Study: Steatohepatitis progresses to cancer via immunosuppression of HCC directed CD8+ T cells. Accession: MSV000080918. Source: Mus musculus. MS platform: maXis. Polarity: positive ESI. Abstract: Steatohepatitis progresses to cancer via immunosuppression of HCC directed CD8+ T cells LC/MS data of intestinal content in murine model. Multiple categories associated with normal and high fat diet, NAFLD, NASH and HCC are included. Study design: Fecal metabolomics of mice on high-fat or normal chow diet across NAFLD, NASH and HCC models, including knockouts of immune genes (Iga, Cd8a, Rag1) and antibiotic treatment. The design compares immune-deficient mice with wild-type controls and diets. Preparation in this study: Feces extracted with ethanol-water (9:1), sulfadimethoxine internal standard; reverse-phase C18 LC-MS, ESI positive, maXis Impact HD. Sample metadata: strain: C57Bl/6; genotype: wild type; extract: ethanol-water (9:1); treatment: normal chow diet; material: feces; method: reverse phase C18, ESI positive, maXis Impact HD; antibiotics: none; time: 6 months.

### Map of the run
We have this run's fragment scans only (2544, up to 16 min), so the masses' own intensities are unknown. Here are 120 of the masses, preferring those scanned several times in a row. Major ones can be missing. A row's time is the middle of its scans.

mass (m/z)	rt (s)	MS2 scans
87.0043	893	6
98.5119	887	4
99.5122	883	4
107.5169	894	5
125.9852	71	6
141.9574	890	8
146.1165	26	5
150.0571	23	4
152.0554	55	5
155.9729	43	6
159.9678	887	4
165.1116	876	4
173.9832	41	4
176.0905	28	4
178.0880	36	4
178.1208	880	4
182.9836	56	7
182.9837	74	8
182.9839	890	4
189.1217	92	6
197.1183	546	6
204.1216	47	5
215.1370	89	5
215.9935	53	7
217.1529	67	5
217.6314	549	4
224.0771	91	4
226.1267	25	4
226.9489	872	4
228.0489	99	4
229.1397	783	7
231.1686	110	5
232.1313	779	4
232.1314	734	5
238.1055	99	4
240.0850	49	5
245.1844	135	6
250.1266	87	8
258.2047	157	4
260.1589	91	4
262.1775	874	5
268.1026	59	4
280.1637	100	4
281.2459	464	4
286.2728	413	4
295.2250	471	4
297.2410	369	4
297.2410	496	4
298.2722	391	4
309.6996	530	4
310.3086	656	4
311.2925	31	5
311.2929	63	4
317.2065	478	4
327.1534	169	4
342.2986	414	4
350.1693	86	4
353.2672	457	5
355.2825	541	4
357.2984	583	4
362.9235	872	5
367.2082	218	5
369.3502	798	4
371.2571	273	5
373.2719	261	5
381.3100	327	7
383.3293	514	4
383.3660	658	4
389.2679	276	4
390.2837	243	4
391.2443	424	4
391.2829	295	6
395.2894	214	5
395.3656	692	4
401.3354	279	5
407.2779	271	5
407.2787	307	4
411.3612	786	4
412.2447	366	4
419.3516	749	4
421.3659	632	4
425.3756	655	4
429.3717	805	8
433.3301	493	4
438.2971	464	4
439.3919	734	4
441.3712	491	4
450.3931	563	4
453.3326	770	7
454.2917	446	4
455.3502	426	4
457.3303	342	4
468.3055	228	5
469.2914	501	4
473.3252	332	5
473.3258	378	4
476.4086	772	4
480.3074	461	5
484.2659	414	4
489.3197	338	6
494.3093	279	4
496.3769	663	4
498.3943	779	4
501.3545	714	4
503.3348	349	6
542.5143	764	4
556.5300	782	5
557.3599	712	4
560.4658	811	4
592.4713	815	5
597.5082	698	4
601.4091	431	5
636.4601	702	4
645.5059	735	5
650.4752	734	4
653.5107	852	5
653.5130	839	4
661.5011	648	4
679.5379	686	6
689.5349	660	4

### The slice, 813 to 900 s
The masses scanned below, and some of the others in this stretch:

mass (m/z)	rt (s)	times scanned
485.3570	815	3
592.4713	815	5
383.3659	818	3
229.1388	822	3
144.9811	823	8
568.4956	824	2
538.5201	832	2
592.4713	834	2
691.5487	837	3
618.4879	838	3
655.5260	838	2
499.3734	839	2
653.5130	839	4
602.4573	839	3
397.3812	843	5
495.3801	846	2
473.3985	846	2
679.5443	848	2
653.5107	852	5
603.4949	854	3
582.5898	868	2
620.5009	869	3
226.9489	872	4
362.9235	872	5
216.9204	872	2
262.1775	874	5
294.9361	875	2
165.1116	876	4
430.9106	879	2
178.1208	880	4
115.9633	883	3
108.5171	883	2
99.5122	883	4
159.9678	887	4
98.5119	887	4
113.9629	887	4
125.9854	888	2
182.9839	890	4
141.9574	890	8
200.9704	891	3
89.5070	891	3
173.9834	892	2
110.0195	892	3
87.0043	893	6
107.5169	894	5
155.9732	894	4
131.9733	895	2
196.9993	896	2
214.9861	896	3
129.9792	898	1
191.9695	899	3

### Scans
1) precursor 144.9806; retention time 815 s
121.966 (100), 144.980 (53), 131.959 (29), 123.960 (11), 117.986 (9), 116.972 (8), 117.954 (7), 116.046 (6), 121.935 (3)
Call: Likely inorganic or metal-containing ion. Confidence 0.80.

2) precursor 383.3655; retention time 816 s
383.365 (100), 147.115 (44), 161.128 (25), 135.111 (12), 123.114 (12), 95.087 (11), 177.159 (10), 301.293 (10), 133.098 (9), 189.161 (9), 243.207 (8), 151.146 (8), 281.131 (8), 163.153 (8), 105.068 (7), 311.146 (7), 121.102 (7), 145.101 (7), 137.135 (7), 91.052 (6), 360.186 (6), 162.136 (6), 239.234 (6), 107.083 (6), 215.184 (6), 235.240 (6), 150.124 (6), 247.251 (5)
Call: Tentative composition C28H47+.

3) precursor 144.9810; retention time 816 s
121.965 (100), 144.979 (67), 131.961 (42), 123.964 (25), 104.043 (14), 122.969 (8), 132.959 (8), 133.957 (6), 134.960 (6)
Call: Likely inorganic or metal-containing ion. Confidence 0.80.

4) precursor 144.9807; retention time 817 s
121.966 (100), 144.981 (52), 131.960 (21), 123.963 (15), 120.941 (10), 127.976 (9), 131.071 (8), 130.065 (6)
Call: Likely inorganic or metal-containing ion. Confidence 0.80.

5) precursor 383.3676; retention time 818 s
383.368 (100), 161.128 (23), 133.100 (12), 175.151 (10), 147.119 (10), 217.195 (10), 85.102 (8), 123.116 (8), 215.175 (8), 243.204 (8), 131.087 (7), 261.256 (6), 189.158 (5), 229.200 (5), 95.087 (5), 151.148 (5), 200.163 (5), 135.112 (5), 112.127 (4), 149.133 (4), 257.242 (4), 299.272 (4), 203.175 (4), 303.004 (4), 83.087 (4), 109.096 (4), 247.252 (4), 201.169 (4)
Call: Composition C28H47+; not identified further. This scan alone may not settle the call.

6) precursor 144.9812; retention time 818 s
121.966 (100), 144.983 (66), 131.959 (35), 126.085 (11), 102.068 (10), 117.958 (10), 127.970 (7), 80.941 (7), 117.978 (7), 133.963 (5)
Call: Likely inorganic or metal-containing ion. Confidence 0.80.

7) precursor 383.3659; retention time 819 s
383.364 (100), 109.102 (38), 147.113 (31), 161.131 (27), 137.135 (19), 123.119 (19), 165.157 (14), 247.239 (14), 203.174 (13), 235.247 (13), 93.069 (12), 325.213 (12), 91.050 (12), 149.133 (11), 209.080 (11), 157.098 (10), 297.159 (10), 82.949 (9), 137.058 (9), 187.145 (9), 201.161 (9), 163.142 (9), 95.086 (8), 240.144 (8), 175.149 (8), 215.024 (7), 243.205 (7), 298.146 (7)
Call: Composition C28H47+; not identified further.

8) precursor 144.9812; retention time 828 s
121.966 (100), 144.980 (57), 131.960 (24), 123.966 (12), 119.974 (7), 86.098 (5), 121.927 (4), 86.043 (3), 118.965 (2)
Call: Likely inorganic or metal-containing ion. Confidence 0.80.

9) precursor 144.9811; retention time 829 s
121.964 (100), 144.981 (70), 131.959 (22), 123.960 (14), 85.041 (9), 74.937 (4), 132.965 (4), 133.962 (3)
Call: Likely inorganic or metal-containing ion. Confidence 0.80.

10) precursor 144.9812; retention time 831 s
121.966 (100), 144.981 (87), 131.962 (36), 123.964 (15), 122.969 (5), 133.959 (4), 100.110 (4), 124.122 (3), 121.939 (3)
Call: Likely inorganic or metal-containing ion. Confidence 0.80.

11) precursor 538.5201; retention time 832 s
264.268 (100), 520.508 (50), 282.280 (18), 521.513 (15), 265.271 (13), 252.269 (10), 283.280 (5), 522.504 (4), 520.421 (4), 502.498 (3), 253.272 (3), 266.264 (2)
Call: ceramide; Cer 18:1;O2/16:0; C34H67NO3; [M+H]+.
Peaks:
252.269 C17H34N+
264.268 C18H34N+
520.508 C34H66NO2+

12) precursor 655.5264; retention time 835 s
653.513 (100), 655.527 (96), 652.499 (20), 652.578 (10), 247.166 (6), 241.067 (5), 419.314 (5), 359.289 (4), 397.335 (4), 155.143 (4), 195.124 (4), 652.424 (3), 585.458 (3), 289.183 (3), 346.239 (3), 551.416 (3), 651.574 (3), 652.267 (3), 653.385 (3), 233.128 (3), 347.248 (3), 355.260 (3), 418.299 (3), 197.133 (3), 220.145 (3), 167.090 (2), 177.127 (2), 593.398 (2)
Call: Likely inorganic or metal-containing ion. This scan alone may not settle the call. Confidence 0.74.

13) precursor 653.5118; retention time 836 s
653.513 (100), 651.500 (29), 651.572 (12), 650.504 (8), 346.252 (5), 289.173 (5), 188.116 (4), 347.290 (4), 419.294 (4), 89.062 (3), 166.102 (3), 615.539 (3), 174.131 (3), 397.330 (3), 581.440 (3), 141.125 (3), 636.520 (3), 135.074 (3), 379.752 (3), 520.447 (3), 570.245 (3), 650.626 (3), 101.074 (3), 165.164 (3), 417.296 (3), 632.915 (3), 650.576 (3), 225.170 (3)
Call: Tentative composition C40H70NaO5+. Another ion of the same compound would help confirm this.

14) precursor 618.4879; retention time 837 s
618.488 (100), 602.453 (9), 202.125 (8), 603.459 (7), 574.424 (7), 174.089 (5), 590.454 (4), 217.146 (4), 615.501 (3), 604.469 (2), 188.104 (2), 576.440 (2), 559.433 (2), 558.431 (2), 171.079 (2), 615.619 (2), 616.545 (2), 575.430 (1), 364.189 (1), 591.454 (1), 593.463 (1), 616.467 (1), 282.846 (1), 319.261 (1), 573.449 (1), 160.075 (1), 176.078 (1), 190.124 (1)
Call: Losses from the precursor: C2H4 to 590.454, C3H6 to 576.440. No formula scored well. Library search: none.

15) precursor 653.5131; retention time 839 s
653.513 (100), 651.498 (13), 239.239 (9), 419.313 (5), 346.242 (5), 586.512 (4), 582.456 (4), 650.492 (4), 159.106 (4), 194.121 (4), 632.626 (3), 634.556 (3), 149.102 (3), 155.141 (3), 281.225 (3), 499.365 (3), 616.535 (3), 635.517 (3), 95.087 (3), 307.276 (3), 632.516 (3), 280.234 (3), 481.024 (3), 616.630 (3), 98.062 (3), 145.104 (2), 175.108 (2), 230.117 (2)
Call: Tentative composition C40H70NaO5+. Another ion of the same compound would help confirm this.

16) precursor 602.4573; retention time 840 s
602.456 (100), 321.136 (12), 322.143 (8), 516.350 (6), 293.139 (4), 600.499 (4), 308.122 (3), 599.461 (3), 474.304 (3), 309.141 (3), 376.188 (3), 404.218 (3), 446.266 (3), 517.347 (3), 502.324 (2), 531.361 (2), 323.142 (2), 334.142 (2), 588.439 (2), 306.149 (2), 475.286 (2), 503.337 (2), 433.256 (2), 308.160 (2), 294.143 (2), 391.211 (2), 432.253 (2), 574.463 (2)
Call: Losses from the precursor: CO to 574.463. No formula scored well. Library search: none.

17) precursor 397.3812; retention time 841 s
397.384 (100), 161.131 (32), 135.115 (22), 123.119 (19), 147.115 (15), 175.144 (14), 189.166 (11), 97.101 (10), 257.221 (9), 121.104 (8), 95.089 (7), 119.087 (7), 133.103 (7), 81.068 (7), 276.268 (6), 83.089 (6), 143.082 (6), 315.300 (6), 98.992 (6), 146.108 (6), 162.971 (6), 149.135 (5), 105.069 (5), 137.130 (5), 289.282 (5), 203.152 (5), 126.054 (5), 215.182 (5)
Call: Small ions: 161.131 C12H17+, 105.069 C8H9+, 97.101 C7H13+. No formula scored well. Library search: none.

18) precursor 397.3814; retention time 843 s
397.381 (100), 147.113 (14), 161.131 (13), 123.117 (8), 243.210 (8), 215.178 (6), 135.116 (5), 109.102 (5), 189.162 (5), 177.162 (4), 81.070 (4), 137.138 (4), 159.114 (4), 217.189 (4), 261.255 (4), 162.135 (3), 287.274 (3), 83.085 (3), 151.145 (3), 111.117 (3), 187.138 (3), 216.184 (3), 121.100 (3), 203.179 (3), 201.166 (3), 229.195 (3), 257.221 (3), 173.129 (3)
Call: Tentative composition C29H49+.

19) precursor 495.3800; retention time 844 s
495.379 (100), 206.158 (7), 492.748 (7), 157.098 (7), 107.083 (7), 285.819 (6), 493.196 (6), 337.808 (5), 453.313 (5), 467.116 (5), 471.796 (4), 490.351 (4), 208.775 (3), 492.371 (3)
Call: Tentative composition C31H52NaO3+. Another ion of the same compound would help confirm this.

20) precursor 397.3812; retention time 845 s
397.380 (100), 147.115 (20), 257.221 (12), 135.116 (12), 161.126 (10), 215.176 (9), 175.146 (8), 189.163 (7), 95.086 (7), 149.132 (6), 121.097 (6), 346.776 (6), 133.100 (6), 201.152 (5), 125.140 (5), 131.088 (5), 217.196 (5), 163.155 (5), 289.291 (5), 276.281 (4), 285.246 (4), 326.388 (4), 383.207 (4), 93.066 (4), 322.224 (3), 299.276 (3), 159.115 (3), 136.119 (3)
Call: Tentative composition C29H49+.

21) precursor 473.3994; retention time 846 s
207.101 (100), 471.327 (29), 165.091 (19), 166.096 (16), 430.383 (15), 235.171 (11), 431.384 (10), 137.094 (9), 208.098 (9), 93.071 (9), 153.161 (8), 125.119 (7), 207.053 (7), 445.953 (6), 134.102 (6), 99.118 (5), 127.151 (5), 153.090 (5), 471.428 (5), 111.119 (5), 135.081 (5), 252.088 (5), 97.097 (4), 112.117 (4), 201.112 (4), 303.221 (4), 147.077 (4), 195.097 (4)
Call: Tentatively alpha-TOCHOPHERYL ACETATE, CC(=O)Oc1c(C)c(C)c2c(c1C)CCC(C)(CCCC(C)CCCC(C)CCCC(C)C)O2 or a related isomer (C31H52O3, [M+H]+). This spectrum alone may not be enough to confirm it. Confidence 0.53.
Structure candidates for C31H52O3 [M+H]+, most likely first:
19% alpha-TOCHOPHERYL ACETATE, CC(=O)Oc1c(C)c(C)c2c(c1C)CCC(C)(CCCC(C)CCCC(C)CCCC(C)C)O2
5% CCC1COc2c(C)c(C)c(OC(C)=O)c(C)c2C1CCC(C)CCCC(C)CCCC(C)C
4% CCCCCCCCCCCCCCCCC1(C)CCc2c(C)c(OC(C)=O)c(C)c(C)c2O1
72% none of these
Peaks:
137.094 C9H13O+
153.090 C9H13O2+
165.091 C10H13O2+
166.096 C10H14O2+•
207.101 C12H15O3+
431.384 C29H51O2+

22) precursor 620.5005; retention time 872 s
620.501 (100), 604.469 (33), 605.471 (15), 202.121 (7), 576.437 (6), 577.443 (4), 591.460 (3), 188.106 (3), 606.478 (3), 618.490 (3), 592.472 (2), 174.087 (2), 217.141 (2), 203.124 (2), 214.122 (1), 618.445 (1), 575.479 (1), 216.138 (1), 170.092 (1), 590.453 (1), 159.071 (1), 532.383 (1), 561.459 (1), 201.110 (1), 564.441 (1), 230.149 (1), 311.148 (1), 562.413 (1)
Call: Candidate ion formulas, none certain: C34H71NO6P+, score 0.50. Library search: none.

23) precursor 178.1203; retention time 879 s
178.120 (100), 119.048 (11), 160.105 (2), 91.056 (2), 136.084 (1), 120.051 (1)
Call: Composition C11H16NO+; not identified further. Confidence 0.92.
Peaks:
119.048 C8H7O+
178.120 precursor

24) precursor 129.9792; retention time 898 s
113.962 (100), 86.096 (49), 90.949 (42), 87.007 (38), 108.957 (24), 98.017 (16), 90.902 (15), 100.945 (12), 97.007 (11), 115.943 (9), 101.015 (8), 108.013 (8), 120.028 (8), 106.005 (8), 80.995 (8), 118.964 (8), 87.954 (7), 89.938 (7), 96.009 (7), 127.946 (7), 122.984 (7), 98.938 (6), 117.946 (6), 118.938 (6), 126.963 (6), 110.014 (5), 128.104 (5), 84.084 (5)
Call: No formula scored well. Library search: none.

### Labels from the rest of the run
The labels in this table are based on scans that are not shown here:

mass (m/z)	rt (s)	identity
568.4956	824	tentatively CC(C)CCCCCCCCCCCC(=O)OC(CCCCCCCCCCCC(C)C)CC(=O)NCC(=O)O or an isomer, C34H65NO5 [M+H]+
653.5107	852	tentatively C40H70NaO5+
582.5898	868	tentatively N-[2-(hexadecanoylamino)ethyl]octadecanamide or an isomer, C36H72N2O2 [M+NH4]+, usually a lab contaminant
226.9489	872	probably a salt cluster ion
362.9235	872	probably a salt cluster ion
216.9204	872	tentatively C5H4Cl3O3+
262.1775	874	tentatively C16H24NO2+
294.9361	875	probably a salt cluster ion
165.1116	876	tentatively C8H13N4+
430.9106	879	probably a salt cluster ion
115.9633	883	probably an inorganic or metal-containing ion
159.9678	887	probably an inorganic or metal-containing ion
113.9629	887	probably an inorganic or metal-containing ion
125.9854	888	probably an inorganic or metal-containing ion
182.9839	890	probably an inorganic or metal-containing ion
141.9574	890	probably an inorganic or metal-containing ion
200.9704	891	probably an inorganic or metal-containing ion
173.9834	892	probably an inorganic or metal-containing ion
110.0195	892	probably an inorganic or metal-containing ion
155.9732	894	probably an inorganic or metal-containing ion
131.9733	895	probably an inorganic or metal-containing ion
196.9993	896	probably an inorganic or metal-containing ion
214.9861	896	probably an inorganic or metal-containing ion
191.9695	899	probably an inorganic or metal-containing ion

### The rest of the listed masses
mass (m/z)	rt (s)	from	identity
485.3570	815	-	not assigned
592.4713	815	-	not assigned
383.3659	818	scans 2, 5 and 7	tentatively C28H47+
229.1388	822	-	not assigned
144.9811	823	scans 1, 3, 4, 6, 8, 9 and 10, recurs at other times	probably an inorganic or metal-containing ion (perhaps background, or a peak's tail)
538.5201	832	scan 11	Cer 18:1;O2/16:0, C34H67NO3 [M+H]+
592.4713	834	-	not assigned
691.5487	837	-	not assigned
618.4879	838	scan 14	not assigned
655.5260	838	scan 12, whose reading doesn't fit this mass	not assigned
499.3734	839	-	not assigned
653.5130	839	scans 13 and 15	tentatively C40H70NaO5+
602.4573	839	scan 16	not assigned
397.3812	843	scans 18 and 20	tentatively C29H49+
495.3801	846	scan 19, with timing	probably [M+Na]+ of the molecule that gives 473.3985 (tentatively alpha-TOCHOPHERYL ACETATE or an isomer)
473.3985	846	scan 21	tentatively alpha-TOCHOPHERYL ACETATE or an isomer, C31H52O3 [M+H]+
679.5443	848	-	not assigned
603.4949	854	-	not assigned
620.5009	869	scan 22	not assigned
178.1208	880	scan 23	C11H16NO+
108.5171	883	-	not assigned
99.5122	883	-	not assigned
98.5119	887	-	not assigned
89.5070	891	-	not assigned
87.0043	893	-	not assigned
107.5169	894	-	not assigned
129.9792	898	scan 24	not assigned

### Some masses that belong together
- At 846 s, 2 masses probably come from one molecule, tentatively alpha-TOCHOPHERYL ACETATE or an isomer (C31H52O3): 473.3985 [M+H]+ and 495.3801 [M+Na]+.